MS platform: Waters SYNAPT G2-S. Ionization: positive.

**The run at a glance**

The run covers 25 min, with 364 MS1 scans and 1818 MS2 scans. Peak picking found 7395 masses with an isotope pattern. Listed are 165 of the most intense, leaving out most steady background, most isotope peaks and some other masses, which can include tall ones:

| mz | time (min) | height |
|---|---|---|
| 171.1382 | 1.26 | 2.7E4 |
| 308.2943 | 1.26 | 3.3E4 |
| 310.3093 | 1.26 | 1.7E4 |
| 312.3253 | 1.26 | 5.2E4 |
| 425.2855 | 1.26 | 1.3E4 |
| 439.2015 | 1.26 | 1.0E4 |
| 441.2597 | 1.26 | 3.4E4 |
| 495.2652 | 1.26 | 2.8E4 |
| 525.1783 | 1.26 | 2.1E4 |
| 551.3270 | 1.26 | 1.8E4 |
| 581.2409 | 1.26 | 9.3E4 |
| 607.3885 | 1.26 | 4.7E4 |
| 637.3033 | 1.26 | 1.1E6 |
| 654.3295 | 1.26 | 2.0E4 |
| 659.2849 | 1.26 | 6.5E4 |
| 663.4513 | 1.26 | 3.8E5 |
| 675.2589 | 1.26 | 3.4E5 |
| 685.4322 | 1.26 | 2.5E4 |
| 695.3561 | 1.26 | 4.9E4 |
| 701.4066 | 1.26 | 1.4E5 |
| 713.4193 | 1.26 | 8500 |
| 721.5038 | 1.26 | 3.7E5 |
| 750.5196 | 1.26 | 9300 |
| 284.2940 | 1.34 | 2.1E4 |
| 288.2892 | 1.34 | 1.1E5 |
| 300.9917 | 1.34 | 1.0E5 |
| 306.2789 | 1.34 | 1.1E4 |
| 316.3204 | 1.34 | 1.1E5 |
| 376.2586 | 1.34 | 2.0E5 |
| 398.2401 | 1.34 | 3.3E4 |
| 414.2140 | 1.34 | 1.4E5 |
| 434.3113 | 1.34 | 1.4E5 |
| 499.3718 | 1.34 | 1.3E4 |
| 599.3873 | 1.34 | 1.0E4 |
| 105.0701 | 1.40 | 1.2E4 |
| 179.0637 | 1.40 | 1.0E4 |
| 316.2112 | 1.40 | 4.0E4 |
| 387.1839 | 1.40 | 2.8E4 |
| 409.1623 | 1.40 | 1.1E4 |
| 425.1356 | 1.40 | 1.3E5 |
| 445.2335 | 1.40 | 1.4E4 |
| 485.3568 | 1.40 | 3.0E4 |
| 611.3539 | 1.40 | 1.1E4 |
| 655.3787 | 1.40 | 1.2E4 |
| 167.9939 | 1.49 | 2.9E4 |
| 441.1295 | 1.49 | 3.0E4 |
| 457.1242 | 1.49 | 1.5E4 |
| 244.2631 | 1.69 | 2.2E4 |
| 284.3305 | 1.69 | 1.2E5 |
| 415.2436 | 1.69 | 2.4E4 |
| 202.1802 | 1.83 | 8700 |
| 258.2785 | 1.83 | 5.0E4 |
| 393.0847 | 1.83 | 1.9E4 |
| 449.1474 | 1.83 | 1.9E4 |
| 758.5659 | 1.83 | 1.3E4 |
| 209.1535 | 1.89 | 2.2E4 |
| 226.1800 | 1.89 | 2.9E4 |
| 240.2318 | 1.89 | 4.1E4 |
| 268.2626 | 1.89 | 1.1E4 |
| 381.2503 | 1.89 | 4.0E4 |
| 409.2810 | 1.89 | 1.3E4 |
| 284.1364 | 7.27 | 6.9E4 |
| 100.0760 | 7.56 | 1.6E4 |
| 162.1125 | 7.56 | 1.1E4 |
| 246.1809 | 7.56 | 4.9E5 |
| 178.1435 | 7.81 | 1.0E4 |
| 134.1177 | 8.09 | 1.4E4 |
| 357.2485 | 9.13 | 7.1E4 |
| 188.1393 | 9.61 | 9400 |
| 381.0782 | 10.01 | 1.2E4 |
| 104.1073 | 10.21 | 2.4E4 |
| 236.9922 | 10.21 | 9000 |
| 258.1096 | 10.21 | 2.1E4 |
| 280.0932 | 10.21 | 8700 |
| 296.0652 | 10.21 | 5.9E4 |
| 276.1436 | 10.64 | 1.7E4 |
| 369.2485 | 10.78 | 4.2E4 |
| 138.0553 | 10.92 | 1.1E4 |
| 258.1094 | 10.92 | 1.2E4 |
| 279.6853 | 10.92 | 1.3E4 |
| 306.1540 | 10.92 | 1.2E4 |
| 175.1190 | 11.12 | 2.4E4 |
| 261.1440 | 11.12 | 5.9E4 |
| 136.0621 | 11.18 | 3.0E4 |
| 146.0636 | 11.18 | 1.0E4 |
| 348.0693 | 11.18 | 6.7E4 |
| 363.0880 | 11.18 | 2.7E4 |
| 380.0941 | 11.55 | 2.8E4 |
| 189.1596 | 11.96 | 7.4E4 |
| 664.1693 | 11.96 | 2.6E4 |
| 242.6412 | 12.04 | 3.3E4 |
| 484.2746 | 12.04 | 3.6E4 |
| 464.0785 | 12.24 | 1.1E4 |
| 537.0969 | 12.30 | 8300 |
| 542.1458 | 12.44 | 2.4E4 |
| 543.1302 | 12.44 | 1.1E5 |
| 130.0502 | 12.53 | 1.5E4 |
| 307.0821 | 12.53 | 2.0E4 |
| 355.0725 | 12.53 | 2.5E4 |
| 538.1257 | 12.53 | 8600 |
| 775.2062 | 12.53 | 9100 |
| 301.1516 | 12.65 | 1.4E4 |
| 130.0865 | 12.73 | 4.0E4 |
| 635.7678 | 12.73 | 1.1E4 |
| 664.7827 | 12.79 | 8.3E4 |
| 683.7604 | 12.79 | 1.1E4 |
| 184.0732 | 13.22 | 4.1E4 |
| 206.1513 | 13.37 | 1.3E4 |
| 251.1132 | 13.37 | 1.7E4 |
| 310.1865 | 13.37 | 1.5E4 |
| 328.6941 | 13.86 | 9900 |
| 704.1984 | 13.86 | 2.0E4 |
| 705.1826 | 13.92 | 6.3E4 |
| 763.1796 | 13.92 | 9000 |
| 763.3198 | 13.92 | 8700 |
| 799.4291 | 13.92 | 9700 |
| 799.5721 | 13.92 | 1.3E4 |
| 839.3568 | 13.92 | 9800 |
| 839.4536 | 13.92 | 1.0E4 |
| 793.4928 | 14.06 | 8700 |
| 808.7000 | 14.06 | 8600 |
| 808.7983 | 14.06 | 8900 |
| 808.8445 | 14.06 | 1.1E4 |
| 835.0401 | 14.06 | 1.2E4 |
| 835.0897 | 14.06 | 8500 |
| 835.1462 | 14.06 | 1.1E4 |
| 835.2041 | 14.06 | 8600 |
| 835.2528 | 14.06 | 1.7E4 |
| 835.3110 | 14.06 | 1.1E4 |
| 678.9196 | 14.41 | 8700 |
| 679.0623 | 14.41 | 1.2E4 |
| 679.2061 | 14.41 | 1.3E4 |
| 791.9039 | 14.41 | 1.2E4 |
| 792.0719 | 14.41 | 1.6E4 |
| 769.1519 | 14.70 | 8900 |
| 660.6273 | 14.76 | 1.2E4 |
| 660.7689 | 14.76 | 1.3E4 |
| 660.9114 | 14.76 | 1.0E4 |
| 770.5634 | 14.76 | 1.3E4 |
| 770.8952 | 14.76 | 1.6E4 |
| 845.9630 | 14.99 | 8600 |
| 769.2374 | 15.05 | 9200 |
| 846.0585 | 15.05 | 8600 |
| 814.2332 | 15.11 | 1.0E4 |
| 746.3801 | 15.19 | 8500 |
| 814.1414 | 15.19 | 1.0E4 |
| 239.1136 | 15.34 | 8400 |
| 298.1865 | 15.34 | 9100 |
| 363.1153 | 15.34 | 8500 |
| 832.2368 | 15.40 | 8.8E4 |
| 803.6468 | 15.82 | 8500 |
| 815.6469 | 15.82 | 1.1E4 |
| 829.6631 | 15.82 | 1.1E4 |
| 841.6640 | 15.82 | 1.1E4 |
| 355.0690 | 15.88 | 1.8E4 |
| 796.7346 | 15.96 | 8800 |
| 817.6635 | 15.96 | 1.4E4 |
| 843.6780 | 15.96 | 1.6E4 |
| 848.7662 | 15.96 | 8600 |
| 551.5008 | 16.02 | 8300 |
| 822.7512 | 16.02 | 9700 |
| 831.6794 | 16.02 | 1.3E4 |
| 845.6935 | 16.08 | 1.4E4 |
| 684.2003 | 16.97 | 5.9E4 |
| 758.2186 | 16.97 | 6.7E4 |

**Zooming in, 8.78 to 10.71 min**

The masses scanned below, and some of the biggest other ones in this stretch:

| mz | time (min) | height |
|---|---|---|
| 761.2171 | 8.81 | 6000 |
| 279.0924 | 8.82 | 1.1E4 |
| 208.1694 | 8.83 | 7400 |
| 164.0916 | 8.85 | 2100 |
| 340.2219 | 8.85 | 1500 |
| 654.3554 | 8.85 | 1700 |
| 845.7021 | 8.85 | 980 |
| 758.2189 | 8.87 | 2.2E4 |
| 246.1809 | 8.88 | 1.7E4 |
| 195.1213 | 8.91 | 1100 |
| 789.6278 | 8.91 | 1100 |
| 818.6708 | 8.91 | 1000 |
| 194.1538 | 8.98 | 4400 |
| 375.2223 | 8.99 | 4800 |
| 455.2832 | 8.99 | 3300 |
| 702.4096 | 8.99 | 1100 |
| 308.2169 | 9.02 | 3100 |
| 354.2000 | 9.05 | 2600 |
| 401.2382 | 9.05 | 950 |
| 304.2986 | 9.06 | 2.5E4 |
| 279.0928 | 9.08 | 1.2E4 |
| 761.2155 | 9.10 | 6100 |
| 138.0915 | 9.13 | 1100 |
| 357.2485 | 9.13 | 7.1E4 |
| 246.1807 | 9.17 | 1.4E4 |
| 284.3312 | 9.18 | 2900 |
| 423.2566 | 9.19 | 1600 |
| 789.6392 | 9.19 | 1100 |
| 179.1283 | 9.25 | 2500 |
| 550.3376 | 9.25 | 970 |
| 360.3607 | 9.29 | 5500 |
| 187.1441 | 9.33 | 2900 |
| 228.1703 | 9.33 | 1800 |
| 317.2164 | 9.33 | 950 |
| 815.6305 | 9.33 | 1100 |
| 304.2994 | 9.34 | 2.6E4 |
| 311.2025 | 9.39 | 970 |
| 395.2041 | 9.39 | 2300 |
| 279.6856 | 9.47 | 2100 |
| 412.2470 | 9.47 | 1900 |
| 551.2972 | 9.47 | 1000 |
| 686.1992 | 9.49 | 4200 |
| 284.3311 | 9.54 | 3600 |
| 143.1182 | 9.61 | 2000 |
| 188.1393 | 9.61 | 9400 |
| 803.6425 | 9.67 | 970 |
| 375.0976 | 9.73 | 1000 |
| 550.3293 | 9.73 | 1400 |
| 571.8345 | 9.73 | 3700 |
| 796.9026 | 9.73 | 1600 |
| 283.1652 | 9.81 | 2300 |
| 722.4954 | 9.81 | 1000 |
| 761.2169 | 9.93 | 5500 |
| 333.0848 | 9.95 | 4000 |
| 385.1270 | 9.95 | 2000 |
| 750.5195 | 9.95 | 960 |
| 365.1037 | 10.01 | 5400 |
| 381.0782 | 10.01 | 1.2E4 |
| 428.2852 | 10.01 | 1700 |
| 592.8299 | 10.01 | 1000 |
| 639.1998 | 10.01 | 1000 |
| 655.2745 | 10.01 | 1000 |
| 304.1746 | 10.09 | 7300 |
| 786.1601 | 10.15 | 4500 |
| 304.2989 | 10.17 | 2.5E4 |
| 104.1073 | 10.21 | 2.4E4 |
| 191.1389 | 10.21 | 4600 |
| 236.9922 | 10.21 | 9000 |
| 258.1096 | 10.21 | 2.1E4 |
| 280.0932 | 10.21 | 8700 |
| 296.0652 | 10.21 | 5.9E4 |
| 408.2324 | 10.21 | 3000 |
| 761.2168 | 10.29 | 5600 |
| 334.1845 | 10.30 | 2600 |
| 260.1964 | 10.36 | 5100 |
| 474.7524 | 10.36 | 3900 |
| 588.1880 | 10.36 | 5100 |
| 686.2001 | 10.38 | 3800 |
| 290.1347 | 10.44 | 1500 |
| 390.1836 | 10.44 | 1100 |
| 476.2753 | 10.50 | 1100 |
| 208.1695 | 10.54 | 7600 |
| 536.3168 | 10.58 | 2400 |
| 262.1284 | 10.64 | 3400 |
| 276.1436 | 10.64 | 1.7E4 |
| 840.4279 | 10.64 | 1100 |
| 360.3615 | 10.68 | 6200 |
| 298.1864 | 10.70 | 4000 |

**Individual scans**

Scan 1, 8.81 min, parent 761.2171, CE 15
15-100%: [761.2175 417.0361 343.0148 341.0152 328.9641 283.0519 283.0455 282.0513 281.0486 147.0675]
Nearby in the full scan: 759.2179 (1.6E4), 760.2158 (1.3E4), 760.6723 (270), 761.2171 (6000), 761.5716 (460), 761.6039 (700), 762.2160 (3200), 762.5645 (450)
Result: Likely siloxane background ion. This scan alone may not settle the call.

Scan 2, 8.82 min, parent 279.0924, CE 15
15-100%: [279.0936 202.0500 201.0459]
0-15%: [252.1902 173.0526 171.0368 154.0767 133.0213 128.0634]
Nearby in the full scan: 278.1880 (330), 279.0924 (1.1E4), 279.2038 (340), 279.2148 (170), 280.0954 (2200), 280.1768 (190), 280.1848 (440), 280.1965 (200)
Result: Tentatively Triphenylphosphine oxide, O=P(c1ccccc1)(c1ccccc1)c1ccccc1 (C18H15OP, [M+H]+). Likely class: Benzene and substituted derivatives. This scan alone may not settle the call.
Fragment ions:
- 201.0459 C12H10OP+ (loss of C6H6)
- 279.0936 precursor
Structure candidates for C18H15OP [M+H]+, most likely first:
- Triphenylphosphine oxide, O=P(c1ccccc1)(c1ccccc1)c1ccccc1: 0.69
- not listed: 0.31

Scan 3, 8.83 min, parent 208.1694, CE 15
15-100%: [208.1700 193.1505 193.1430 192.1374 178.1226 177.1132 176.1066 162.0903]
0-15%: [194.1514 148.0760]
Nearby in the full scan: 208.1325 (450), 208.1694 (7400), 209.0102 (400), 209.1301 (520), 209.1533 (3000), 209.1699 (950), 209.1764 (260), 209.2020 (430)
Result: Tentative composition C13H22NO+. Another ion of the same compound would help confirm this.
Fragment ions:
- 178.1226 C11H16NO+ (loss of C2H6)
- 192.1374 C12H18NO+ (loss of CH4)
- 208.1700 precursor

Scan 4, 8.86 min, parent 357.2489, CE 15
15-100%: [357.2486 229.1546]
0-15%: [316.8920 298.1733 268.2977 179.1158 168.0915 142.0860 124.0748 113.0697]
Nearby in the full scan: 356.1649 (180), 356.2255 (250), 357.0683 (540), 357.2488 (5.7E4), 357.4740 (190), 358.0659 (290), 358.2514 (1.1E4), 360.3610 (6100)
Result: By mass alone: 142.0860 C7H12NO2+. Formula candidates: C17H33N4O4+ 0.09. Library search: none.

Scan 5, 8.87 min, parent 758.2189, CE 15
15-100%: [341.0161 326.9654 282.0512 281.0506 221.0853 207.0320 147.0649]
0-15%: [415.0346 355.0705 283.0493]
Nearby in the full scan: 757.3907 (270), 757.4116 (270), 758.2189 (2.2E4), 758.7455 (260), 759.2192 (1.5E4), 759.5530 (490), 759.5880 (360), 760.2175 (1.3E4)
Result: By mass alone: 147.0649 C6H11O4+. No formula scored well. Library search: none.

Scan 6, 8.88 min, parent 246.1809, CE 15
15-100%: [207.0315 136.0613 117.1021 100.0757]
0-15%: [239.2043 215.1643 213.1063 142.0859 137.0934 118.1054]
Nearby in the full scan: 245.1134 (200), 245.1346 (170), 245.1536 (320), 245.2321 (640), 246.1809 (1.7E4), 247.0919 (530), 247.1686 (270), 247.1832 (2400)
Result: By mass alone: 142.0859 C7H12NO2+, 117.1021 C5H13N2O+, 100.0757 C5H10NO+. No formula scored well. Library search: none.

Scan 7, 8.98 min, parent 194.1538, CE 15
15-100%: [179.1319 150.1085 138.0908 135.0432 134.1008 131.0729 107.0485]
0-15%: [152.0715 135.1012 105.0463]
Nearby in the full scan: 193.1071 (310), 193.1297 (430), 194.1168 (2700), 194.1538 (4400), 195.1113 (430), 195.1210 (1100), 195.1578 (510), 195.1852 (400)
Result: Tentative composition C12H20NO+. This scan alone may not settle the call. Much of the strong signal is not assigned to this ion. The spectrum may be mixed.

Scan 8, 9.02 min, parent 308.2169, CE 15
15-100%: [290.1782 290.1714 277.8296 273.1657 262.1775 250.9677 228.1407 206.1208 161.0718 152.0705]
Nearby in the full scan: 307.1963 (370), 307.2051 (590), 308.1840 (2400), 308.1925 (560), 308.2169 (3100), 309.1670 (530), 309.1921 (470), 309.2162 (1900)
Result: No formula scored well. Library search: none. The spectrum may be mixed.

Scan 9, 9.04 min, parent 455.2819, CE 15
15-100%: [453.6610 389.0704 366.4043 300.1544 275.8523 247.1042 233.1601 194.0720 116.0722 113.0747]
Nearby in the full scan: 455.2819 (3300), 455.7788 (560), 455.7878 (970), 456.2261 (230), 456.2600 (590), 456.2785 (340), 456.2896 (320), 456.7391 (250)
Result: Likely multiply charged ion. Another ion of the same compound would help confirm this. The spectrum may be mixed.

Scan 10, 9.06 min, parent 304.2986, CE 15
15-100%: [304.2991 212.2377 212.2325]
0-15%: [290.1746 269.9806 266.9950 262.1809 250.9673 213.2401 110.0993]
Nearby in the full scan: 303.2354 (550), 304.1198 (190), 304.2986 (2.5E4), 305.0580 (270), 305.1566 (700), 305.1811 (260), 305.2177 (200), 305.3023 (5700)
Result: Tentatively Benzododecinium, CCCCCCCCCCCC[N+](C)(C)Cc1ccccc1 or a related isomer (C21H38N, [M]+). This scan alone may not settle the call.
Fragment ions:
- 212.2377 C14H30N+ (loss of C7H8)
- 304.2991 precursor

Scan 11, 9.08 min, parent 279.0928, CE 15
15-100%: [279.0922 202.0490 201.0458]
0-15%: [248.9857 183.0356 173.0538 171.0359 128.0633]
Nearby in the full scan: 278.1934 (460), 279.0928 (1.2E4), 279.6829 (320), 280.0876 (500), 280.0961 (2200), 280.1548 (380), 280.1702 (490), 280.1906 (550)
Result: Best structure, with high confidence: Triphenylphosphine oxide, O=P(c1ccccc1)(c1ccccc1)c1ccccc1 (C18H15OP, [M+H]+). Likely class: Benzene and substituted derivatives. This scan alone may not settle the call.
Fragment ions:
- 201.0458 C12H10OP+ (loss of C6H6)
- 279.0922 precursor
Structure candidates for C18H15OP [M+H]+, most likely first:
- Triphenylphosphine oxide, O=P(c1ccccc1)(c1ccccc1)c1ccccc1: 0.93
- not listed: 0.07

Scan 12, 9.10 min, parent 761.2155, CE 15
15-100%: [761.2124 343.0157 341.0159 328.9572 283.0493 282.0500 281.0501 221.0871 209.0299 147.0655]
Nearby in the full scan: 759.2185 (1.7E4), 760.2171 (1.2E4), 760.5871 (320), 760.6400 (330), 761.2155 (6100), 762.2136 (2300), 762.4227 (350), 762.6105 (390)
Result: Likely siloxane background ion. This scan alone may not settle the call. The spectrum may be mixed.

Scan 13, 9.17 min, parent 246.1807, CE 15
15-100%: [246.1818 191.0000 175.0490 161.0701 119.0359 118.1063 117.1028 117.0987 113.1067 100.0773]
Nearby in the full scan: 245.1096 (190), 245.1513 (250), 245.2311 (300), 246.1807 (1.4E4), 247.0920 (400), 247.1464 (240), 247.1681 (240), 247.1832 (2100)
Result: By mass alone: 113.1067 C6H13N2+. No formula scored well. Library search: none.

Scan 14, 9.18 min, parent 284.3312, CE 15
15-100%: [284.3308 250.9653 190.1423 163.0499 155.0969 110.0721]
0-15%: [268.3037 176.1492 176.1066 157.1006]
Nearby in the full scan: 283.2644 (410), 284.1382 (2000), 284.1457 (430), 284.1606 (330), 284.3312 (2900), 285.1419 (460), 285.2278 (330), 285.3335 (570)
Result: No formula scored well. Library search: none. The spectrum may be mixed.

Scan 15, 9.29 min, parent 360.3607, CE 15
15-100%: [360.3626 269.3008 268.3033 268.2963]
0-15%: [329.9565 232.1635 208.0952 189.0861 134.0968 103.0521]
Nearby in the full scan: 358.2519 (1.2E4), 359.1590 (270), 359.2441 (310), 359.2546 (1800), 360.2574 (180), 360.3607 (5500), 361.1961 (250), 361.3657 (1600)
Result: Tentative composition C25H46N+. This scan alone may not settle the call.

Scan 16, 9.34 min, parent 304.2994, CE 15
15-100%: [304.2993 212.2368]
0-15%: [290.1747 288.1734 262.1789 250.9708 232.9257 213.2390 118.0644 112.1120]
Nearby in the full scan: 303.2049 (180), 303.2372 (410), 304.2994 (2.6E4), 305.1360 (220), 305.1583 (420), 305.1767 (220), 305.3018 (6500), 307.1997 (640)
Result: Tentatively Benzododecinium, CCCCCCCCCCCC[N+](C)(C)Cc1ccccc1 or a related isomer (C21H38N, [M]+). Likely class: Benzene and substituted derivatives.
Fragment ions:
- 112.1120 C7H14N+
- 212.2368 C14H30N+ (loss of C7H8)
- 304.2993 precursor
Structure candidates for C21H38N [M]+, most likely first:
- Benzododecinium, CCCCCCCCCCCC[N+](C)(C)Cc1ccccc1: 0.34
- not listed: 0.66

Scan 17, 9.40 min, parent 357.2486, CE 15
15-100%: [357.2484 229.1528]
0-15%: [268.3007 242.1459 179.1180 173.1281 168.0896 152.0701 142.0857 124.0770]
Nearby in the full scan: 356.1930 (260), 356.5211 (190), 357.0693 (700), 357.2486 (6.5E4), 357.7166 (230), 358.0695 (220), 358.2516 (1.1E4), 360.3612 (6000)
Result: By mass alone: 173.1281 C8H17N2O2+, 152.0701 C8H10NO2+, 142.0857 C7H12NO2+. No formula scored well. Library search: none.

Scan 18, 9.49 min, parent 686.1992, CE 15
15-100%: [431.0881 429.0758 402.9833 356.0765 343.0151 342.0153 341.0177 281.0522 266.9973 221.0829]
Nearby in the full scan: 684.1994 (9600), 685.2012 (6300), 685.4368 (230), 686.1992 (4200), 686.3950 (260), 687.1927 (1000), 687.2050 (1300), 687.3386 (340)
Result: No formula scored well. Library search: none. The spectrum may be mixed.

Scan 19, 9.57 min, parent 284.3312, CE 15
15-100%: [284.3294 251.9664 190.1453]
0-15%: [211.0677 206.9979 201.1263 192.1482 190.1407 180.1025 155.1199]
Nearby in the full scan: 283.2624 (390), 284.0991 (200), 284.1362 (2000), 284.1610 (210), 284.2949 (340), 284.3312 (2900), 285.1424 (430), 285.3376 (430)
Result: No formula scored well. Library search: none. The spectrum may be mixed.

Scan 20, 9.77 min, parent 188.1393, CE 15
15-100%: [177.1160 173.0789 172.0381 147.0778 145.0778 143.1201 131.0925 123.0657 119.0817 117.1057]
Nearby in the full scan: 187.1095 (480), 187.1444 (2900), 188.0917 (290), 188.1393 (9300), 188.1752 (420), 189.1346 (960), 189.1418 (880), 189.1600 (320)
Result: By mass alone: 119.0817 C4H11N2O2+. No formula scored well. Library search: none.

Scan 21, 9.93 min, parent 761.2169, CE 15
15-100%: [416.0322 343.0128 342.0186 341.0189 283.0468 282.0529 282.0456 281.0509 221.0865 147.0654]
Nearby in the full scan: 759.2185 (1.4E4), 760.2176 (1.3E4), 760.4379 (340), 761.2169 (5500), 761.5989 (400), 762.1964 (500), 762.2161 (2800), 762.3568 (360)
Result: Likely siloxane background ion. This scan alone may not settle the call. The spectrum may be mixed.

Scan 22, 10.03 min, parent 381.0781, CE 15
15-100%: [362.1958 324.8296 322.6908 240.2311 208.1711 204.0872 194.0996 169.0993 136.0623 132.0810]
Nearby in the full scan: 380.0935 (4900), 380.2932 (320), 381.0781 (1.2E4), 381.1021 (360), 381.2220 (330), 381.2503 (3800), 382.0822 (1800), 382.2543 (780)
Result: By mass alone: 132.0810 C9H10N+. No formula scored well. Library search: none.

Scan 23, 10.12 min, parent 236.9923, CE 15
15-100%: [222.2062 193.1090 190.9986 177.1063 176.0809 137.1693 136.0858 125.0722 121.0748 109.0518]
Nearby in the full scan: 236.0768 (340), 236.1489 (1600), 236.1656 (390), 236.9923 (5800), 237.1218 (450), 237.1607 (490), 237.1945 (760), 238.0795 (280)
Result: No formula scored well. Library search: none.

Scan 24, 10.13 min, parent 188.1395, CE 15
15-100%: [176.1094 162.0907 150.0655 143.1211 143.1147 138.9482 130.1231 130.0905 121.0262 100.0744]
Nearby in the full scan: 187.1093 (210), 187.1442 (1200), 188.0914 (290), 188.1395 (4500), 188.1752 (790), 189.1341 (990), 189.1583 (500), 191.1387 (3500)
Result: No formula scored well. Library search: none.

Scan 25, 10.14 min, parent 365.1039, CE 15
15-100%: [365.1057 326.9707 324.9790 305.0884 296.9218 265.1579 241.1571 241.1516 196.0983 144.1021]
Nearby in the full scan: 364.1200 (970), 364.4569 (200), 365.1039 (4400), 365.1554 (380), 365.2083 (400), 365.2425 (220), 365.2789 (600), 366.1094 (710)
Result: By mass alone: 144.1021 C7H14NO2+. No formula scored well. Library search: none.

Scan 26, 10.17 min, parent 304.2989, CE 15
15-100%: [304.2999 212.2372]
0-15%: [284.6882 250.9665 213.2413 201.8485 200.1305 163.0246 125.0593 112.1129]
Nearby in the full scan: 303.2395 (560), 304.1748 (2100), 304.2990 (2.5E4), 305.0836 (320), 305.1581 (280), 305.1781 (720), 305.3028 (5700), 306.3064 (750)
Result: Tentatively Benzododecinium, CCCCCCCCCCCC[N+](C)(C)Cc1ccccc1 or a related isomer (C21H38N, [M]+). Likely class: Benzene and substituted derivatives.
Fragment ions:
- 212.2372 C14H30N+ (loss of C7H8)
- 304.2999 precursor
Structure candidates for C21H38N [M]+, most likely first:
- Benzododecinium, CCCCCCCCCCCC[N+](C)(C)Cc1ccccc1: 0.34
- not listed: 0.66

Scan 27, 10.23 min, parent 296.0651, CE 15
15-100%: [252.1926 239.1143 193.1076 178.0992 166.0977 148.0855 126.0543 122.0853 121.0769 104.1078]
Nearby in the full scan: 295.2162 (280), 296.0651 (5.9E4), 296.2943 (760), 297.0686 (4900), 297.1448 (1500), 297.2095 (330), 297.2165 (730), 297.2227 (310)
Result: Tentative composition C8H20KNO6P+. Another ion of the same compound would help confirm this.

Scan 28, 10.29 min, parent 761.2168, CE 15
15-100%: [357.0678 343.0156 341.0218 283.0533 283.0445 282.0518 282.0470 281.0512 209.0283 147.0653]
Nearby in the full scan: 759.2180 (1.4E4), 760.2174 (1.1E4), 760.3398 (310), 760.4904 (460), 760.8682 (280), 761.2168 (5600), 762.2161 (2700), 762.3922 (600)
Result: By mass alone: 147.0653 C6H11O4+. No formula scored well. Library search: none. The spectrum may be mixed.

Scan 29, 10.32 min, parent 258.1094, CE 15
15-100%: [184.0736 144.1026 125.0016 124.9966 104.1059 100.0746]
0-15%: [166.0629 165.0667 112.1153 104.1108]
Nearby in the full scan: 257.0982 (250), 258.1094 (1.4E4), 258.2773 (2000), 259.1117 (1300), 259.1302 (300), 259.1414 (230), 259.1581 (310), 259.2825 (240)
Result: Ion formula C8H21NO6P+; adduct and structure open. This scan alone may not settle the call.
Fragment ions:
- 100.0746 C5H10NO+
- 104.1059 C5H14NO+
- 144.1026 C7H14NO2+
- 165.0667 C6H14O3P+ (loss of C2H7NO3)
- 166.0629 C5H13NO3P+ (loss of C3H8O3)
- 184.0736 C5H15NO4P+ (loss of C3H6O2)

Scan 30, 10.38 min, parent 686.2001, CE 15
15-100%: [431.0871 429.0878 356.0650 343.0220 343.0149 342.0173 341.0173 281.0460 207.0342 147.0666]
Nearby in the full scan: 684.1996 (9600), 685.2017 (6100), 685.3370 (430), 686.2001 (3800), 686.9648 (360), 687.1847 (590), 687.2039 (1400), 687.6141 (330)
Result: By mass alone: 147.0666 C7H7N4+. Formula candidates: C27H31F3N7O11+ 0.18. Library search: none. The spectrum may be mixed.

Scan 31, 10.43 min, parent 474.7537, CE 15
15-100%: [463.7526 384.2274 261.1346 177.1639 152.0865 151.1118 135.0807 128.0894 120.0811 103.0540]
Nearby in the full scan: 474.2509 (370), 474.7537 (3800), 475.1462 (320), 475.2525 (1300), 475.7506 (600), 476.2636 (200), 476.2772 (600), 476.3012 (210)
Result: Likely multiply charged ion. Another ion of the same compound would help confirm this. The spectrum may be mixed.

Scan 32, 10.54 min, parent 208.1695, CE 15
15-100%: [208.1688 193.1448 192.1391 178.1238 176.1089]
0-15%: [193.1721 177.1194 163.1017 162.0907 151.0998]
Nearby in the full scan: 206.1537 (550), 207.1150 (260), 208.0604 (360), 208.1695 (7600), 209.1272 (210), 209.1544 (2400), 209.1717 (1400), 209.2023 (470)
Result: Tentative composition C13H22NO+. This scan alone may not settle the call.

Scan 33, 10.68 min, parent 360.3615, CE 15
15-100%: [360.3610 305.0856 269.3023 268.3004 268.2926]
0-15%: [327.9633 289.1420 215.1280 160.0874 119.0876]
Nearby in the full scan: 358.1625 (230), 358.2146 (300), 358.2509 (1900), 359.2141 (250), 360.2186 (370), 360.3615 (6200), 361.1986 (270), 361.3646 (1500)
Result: Tentatively Cetalkonium, CCCCCCCCCCCCCCCC[N+](C)(C)Cc1ccccc1 or a related isomer (C25H46N, [M]+).

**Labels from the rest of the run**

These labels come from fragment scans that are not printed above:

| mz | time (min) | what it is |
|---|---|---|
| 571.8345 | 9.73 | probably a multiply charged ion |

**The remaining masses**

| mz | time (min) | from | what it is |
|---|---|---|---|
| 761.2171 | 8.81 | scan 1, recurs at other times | probably a siloxane background ion (perhaps background, or a peak's tail) |
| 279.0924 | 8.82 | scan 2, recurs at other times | tentatively Triphenylphosphine oxide, C18H15OP [M+H]+, usually a lab contaminant (perhaps background, or a peak's tail) |
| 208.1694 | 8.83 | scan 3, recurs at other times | tentatively C13H22NO+ (perhaps background, or a peak's tail) |
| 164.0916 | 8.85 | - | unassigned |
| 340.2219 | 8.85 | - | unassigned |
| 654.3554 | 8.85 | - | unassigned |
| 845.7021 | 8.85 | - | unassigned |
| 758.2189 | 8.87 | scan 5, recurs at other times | unassigned (perhaps background, or a peak's tail) |
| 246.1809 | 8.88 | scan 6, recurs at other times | unassigned (perhaps background, or a peak's tail) |
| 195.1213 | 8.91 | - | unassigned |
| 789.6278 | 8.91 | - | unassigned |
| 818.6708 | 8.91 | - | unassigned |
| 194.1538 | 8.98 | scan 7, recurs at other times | tentatively C12H20NO+ (the spectrum may be mixed) (perhaps background, or a peak's tail) |
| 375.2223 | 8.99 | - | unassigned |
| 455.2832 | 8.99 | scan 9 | probably a multiply charged ion |
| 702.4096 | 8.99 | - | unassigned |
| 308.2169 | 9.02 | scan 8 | unassigned |
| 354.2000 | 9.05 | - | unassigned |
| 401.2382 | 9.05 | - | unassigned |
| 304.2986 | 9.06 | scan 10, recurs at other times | tentatively Benzododecinium or an isomer, C21H38N [M]+, usually a lab contaminant (perhaps background, or a peak's tail) |
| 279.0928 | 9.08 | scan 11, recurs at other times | likely Triphenylphosphine oxide, C18H15OP [M+H]+, usually a lab contaminant (perhaps background, or a peak's tail) |
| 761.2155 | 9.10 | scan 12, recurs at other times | probably a siloxane background ion (perhaps background, or a peak's tail) |
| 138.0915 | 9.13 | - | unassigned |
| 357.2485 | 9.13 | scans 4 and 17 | unassigned |
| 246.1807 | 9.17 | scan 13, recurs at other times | unassigned (perhaps background, or a peak's tail) |
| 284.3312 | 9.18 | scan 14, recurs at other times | unassigned (perhaps background, or a peak's tail) |
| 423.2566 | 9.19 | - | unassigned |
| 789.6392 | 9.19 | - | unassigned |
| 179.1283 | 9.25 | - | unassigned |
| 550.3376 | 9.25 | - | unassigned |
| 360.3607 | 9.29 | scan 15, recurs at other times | tentatively C25H46N+ (perhaps background, or a peak's tail) |
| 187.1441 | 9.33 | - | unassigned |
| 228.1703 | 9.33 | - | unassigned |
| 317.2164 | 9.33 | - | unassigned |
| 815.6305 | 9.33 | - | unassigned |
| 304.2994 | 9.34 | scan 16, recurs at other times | tentatively Benzododecinium or an isomer, C21H38N [M]+, usually a lab contaminant (perhaps background, or a peak's tail) |
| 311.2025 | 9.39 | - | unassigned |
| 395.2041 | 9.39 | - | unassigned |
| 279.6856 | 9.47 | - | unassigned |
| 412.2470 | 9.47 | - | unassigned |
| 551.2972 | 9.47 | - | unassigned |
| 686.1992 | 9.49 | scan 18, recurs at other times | unassigned (perhaps background, or a peak's tail) |
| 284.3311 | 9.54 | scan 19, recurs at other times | unassigned (perhaps background, or a peak's tail) |
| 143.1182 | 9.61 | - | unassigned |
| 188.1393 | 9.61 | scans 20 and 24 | unassigned |
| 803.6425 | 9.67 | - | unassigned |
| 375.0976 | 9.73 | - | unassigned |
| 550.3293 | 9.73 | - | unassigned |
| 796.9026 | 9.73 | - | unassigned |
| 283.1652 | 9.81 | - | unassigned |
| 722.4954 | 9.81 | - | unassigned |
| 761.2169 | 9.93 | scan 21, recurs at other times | probably a siloxane background ion (perhaps background, or a peak's tail) |
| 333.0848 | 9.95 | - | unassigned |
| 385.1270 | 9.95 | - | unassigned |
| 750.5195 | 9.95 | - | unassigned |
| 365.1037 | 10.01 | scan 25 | unassigned |
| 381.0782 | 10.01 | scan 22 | unassigned |
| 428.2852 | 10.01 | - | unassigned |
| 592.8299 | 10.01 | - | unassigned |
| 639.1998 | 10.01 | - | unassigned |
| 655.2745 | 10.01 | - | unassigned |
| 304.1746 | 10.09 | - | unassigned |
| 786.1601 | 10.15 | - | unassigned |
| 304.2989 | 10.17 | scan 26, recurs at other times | tentatively Benzododecinium or an isomer, C21H38N [M]+, usually a lab contaminant (perhaps background, or a peak's tail) |
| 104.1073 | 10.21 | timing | probably an in-source fragment of the molecule that gives 296.0652 (tentatively C8H20KNO6P+) |
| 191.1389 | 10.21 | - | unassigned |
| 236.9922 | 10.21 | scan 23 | unassigned |
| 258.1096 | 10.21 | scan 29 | probably C8H21NO6P+ |
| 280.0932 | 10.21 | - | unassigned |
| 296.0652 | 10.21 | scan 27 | tentatively C8H20KNO6P+ |
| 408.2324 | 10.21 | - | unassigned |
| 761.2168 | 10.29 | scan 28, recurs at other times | unassigned (perhaps background, or a peak's tail) |
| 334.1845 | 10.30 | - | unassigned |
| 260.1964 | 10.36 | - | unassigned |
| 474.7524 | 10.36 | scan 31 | probably a multiply charged ion |
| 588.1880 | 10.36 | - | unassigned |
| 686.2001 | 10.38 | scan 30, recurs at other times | unassigned (perhaps background, or a peak's tail) |
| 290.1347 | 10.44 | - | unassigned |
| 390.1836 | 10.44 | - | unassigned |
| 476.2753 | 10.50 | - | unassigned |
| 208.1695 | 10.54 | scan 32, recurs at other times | tentatively C13H22NO+ (perhaps background, or a peak's tail) |
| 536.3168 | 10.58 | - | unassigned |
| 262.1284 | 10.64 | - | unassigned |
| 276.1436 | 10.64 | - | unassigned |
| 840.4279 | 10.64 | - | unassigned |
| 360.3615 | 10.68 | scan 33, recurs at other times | tentatively Cetalkonium or an isomer, C25H46N [M]+, usually a lab contaminant (perhaps background, or a peak's tail) |
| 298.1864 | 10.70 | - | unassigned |